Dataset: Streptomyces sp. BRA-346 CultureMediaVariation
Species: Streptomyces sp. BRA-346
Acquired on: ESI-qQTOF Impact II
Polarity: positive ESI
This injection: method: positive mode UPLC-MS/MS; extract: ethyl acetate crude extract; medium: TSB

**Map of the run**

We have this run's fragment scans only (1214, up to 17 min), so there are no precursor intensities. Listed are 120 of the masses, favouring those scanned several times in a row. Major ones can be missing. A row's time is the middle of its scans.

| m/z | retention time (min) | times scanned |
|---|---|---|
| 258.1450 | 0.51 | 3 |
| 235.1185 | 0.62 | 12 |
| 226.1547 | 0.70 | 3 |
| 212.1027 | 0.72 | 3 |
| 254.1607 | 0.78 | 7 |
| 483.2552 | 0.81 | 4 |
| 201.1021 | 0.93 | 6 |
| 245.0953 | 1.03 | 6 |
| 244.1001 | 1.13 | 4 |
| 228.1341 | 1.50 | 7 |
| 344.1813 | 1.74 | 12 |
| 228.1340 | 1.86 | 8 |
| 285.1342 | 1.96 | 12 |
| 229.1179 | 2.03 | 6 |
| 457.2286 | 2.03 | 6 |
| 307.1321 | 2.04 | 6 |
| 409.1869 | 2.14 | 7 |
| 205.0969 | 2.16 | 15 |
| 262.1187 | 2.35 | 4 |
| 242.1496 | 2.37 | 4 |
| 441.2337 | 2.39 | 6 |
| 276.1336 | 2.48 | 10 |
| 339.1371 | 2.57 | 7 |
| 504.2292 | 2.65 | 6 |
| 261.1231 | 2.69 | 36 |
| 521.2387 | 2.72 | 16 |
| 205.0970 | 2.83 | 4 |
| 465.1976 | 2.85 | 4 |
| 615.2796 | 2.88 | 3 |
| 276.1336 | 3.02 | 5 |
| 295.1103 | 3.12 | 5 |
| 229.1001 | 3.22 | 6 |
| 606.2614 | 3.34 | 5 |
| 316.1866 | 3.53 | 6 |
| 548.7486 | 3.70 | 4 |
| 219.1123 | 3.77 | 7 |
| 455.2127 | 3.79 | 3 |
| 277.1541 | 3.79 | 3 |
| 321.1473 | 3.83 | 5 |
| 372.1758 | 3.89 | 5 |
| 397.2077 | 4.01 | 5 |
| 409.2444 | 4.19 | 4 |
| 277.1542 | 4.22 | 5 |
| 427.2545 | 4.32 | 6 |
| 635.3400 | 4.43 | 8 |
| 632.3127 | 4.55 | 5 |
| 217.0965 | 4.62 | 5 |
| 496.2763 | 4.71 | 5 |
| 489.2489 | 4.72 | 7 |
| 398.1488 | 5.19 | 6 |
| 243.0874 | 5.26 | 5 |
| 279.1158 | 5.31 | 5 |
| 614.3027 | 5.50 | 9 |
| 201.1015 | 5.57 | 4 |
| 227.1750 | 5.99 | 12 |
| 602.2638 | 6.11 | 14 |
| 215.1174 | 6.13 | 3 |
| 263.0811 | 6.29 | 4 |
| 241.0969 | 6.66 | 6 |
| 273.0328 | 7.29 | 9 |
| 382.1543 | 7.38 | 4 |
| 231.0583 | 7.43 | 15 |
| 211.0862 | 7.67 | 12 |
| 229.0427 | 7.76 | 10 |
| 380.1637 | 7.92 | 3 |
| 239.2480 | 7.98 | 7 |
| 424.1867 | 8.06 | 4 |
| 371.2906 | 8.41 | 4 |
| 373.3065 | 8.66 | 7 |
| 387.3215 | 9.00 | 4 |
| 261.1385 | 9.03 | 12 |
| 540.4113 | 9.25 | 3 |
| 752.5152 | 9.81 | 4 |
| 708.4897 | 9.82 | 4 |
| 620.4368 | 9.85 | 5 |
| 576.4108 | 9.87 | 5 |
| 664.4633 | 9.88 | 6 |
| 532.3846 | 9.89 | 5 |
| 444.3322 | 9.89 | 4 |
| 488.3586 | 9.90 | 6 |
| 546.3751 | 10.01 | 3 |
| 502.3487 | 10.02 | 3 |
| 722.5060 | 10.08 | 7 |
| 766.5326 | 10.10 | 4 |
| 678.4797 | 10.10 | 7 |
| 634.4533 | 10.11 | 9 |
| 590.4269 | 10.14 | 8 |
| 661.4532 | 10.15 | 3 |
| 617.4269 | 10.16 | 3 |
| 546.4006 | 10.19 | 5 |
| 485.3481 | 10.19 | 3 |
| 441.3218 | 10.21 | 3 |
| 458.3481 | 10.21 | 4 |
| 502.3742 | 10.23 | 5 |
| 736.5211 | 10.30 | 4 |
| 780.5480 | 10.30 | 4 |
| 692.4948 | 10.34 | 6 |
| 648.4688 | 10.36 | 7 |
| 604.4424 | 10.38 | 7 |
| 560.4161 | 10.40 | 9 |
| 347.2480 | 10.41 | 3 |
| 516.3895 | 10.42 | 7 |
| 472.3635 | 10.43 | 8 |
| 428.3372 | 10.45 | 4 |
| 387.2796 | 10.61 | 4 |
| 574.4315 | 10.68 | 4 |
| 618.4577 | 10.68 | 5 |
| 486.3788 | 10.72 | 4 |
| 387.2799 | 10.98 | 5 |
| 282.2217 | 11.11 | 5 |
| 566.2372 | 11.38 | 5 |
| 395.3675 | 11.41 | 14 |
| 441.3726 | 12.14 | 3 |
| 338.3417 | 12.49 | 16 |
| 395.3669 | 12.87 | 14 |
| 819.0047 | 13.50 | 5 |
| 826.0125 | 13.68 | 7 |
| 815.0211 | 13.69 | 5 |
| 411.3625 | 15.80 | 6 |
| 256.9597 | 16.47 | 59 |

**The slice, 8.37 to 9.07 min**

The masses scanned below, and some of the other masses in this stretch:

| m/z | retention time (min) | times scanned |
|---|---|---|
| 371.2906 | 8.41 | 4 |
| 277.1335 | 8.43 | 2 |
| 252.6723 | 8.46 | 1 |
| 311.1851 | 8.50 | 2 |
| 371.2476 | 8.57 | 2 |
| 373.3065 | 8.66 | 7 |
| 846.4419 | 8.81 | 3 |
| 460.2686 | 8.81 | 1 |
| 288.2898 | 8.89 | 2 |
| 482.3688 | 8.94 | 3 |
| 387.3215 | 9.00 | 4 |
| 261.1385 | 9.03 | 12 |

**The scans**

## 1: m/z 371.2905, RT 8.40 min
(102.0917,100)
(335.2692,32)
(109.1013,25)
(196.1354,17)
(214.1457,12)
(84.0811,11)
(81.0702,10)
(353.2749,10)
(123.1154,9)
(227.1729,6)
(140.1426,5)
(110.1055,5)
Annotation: Ion C20H39N2O4+, likely [M+H]+ of C20H38N2O4; structure open. (p = 0.87). Class: Carboxylic acids and derivatives.
Annotated peaks:
  81.0702: C6H9+
  84.0811: C5H10N+
  102.0917: C5H12NO+
  109.1013: C8H13+
  140.1426: C9H18N+
  335.2692: C20H35N2O2+

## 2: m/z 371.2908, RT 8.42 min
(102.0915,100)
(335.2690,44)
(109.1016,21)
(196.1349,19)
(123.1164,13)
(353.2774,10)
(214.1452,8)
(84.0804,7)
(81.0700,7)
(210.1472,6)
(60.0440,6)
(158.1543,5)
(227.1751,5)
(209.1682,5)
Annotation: Ion C20H39N2O4+, likely [M+H]+ of C20H38N2O4; structure open. (p = 0.88). Class: Carboxylic acids and derivatives.
Annotated peaks:
  60.0440: C2H6NO+
  81.0700: C6H9+
  84.0804: C5H10N+
  102.0915: C5H12NO+
  109.1016: C8H13+
  123.1164: C9H15+
  158.1543: C9H20NO+
  227.1751: C12H23N2O2+
  335.2690: C20H35N2O2+

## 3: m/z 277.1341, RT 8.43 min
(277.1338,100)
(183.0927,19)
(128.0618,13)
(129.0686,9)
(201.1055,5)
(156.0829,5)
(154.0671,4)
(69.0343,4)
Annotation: Tentative composition C18H17N2O+. This scan alone may not settle the call. (p = 0.88).
Annotated peaks:
  69.0343: C4H5O+
  128.0618: C10H8+•
  183.0927: C12H11N2+
  277.1338: C18H17N2O+ precursor

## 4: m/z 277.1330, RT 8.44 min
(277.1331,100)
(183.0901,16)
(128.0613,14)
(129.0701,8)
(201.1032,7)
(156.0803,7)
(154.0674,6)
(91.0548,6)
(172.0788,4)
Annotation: Ion formula C18H17N2O+; adduct and structure open. This scan alone may not settle the call. (p = 0.92).
Annotated peaks:
  91.0548: C7H7+
  128.0613: C10H8+•
  129.0701: C10H9+
  156.0803: C11H10N+
  201.1032: C12H13N2O+
  277.1331: C18H17N2O+ precursor

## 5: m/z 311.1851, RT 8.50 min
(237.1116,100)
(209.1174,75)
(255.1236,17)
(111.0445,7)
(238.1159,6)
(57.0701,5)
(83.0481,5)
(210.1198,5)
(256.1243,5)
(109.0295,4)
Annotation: Ion C17H27O5+, likely [M+H]+ of C17H26O5; structure open. (p = 0.81).
Annotated peaks:
  57.0701: C4H9+
  83.0481: C5H7O+
  111.0445: C6H7O2+
  209.1174: C12H17O3+
  237.1116: C13H17O4+
  255.1236: C13H19O5+

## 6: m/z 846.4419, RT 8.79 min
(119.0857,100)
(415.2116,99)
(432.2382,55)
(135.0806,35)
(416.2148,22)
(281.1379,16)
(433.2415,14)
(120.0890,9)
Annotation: Small ions: 135.0806 C9H11O+, 119.0857 C9H11+.

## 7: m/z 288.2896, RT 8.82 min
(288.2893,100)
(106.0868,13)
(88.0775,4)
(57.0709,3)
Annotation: Ion formula C17H38NO2+; adduct and structure open. (p = 1.00).
Annotated peaks:
  106.0868: C4H12NO2+
  288.2893: C17H38NO2+ precursor

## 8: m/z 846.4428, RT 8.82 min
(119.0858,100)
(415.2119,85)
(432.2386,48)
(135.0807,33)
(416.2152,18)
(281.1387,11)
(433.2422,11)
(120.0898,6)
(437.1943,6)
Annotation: Small ions: 135.0807 C9H11O+, 119.0858 C9H11+.

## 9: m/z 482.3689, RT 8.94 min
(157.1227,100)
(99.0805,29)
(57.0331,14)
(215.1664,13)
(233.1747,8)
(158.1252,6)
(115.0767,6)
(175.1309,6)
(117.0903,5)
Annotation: Ion C24H52NO8+, likely [M+NH4]+ of C24H48O8; structure open. (p = 0.83). Class: Organooxygen compounds.
Structure candidates for C24H48O8 [M+NH4]+, most likely first:
  C=CCOCC(C)OCC(C)OCC(C)OCC(C)OCC(C)OCC(C)OCC(C)O (in silico), p=0.18
  C=CCOC(C)COC(C)COC(C)COC(C)COC(C)COC(C)COC(C)CO (in silico), p=0.03
  none of these, p=0.79
Annotated peaks:
  57.0331: C3H5O+
  99.0805: C6H11O+
  117.0903: C6H13O2+
  157.1227: C9H17O2+
  215.1664: C15H21N+•
  233.1747: C12H25O4+

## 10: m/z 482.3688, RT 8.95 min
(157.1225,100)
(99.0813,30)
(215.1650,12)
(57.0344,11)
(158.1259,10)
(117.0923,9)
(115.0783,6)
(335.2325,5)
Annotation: Ion C24H52NO8+, likely [M+NH4]+ of C24H48O8; structure open. (p = 0.83). Class: Organooxygen compounds.
Structure candidates for C24H48O8 [M+NH4]+, most likely first:
  C=CCOCC(C)OCC(C)OCC(C)OCC(C)OCC(C)OCC(C)OCC(C)O (in silico), p=0.18
  C=CCOC(C)COC(C)COC(C)COC(C)COC(C)COC(C)COC(C)CO (in silico), p=0.03
  none of these, p=0.79
Annotated peaks:
  57.0344: C3H5O+
  99.0813: C6H11O+
  157.1225: C9H17O2+
  215.1650: C12H23O3+

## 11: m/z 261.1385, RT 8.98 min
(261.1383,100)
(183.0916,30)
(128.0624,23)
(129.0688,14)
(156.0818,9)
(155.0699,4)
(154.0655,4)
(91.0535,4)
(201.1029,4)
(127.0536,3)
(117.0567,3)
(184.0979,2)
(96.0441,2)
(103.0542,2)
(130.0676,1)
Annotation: Tentatively 2,5-dibenzylpyrazine, c1ccc(Cc2cnc(Cc3ccccc3)cn2)cc1 or a related isomer (C18H16N2, [M+H]+). (p = 0.58).
Structure candidates for C18H16N2 [M+H]+, most likely first:
  2,5-dibenzylpyrazine, c1ccc(Cc2cnc(Cc3ccccc3)cn2)cc1, p=0.37
  4,6-dibenzylpyrimidine, c1ccc(Cc2cc(Cc3ccccc3)ncn2)cc1, p=0.04
  none of these, p=0.59
Annotated peaks:
  91.0535: C7H7+
  103.0542: C8H7+
  117.0567: C8H7N+•
  127.0536: C10H7+
  128.0624: C10H8+•
  129.0688: C10H9+
  154.0655: C11H8N+
  183.0916: C12H11N2+
  261.1383: C18H17N2+ precursor

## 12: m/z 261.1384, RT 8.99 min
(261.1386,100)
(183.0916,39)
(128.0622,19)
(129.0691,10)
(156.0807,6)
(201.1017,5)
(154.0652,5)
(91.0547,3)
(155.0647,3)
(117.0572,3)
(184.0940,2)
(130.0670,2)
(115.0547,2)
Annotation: Tentatively 2,5-dibenzylpyrazine, c1ccc(Cc2cnc(Cc3ccccc3)cn2)cc1 or a related isomer (C18H16N2, [M+H]+). (p = 0.58).
Structure candidates for C18H16N2 [M+H]+, most likely first:
  2,5-dibenzylpyrazine, c1ccc(Cc2cnc(Cc3ccccc3)cn2)cc1, p=0.37
  4,6-dibenzylpyrimidine, c1ccc(Cc2cc(Cc3ccccc3)ncn2)cc1, p=0.04
  none of these, p=0.59
Annotated peaks:
  91.0547: C7H7+
  115.0547: C9H7+
  128.0622: C10H8+•
  129.0691: C10H9+
  154.0652: C11H8N+
  156.0807: C11H10N+
  183.0916: C12H11N2+
  261.1386: C18H17N2+ precursor

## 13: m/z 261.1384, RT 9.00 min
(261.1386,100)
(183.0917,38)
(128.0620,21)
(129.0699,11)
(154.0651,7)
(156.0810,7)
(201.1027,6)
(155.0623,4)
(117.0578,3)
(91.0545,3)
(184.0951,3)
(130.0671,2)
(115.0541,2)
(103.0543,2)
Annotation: Tentatively 2,5-dibenzylpyrazine, c1ccc(Cc2cnc(Cc3ccccc3)cn2)cc1 or a related isomer (C18H16N2, [M+H]+). (p = 0.58).
Structure candidates for C18H16N2 [M+H]+, most likely first:
  2,5-dibenzylpyrazine, c1ccc(Cc2cnc(Cc3ccccc3)cn2)cc1, p=0.37
  4,6-dibenzylpyrimidine, c1ccc(Cc2cc(Cc3ccccc3)ncn2)cc1, p=0.04
  none of these, p=0.59
Annotated peaks:
  91.0545: C7H7+
  103.0543: C8H7+
  115.0541: C9H7+
  128.0620: C10H8+•
  129.0699: C10H9+
  154.0651: C11H8N+
  156.0810: C11H10N+
  183.0917: C12H11N2+
  261.1386: C18H17N2+ precursor

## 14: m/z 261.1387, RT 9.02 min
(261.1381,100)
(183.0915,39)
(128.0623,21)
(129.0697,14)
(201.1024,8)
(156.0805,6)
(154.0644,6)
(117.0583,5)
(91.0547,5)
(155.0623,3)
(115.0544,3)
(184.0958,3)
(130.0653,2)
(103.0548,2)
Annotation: Tentatively 2,5-dibenzylpyrazine, c1ccc(Cc2cnc(Cc3ccccc3)cn2)cc1 or a related isomer (C18H16N2, [M+H]+). (p = 0.58).
Structure candidates for C18H16N2 [M+H]+, most likely first:
  2,5-dibenzylpyrazine, c1ccc(Cc2cnc(Cc3ccccc3)cn2)cc1, p=0.37
  4,6-dibenzylpyrimidine, c1ccc(Cc2cc(Cc3ccccc3)ncn2)cc1, p=0.04
  none of these, p=0.59
Annotated peaks:
  91.0547: C7H7+
  103.0548: C8H7+
  115.0544: C9H7+
  128.0623: C10H8+•
  129.0697: C10H9+
  154.0644: C11H8N+
  156.0805: C11H10N+
  183.0915: C12H11N2+
  261.1381: C18H17N2+ precursor

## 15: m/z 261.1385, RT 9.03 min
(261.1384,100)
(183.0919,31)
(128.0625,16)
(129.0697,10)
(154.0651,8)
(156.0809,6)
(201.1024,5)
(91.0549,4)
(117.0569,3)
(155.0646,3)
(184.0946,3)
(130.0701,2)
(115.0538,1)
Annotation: Tentatively 2,5-dibenzylpyrazine, c1ccc(Cc2cnc(Cc3ccccc3)cn2)cc1 or a related isomer (C18H16N2, [M+H]+). (p = 0.58).
Structure candidates for C18H16N2 [M+H]+, most likely first:
  2,5-dibenzylpyrazine, c1ccc(Cc2cnc(Cc3ccccc3)cn2)cc1, p=0.37
  4,6-dibenzylpyrimidine, c1ccc(Cc2cc(Cc3ccccc3)ncn2)cc1, p=0.04
  none of these, p=0.59
Annotated peaks:
  91.0549: C7H7+
  115.0538: C9H7+
  117.0569: C8H7N+•
  128.0625: C10H8+•
  129.0697: C10H9+
  154.0651: C11H8N+
  156.0809: C11H10N+
  183.0919: C12H11N2+
  261.1384: C18H17N2+ precursor

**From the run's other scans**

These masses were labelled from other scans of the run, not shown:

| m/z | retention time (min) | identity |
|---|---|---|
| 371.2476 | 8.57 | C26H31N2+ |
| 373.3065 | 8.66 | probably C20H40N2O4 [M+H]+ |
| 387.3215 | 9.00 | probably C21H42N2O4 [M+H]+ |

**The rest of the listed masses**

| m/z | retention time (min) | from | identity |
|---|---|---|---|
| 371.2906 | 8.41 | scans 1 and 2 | probably C20H38N2O4 [M+H]+ |
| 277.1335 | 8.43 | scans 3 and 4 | tentatively C18H17N2O+ |
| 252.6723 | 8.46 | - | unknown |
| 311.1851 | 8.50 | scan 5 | probably C17H26O5 [M+H]+ |
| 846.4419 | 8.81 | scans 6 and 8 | unknown |
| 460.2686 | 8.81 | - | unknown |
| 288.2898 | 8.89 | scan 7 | C17H38NO2+ |
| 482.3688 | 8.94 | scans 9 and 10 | probably C24H48O8 [M+NH4]+ |
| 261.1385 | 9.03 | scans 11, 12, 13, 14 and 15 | tentatively 2,5-dibenzylpyrazine or an isomer, C18H16N2 [M+H]+ |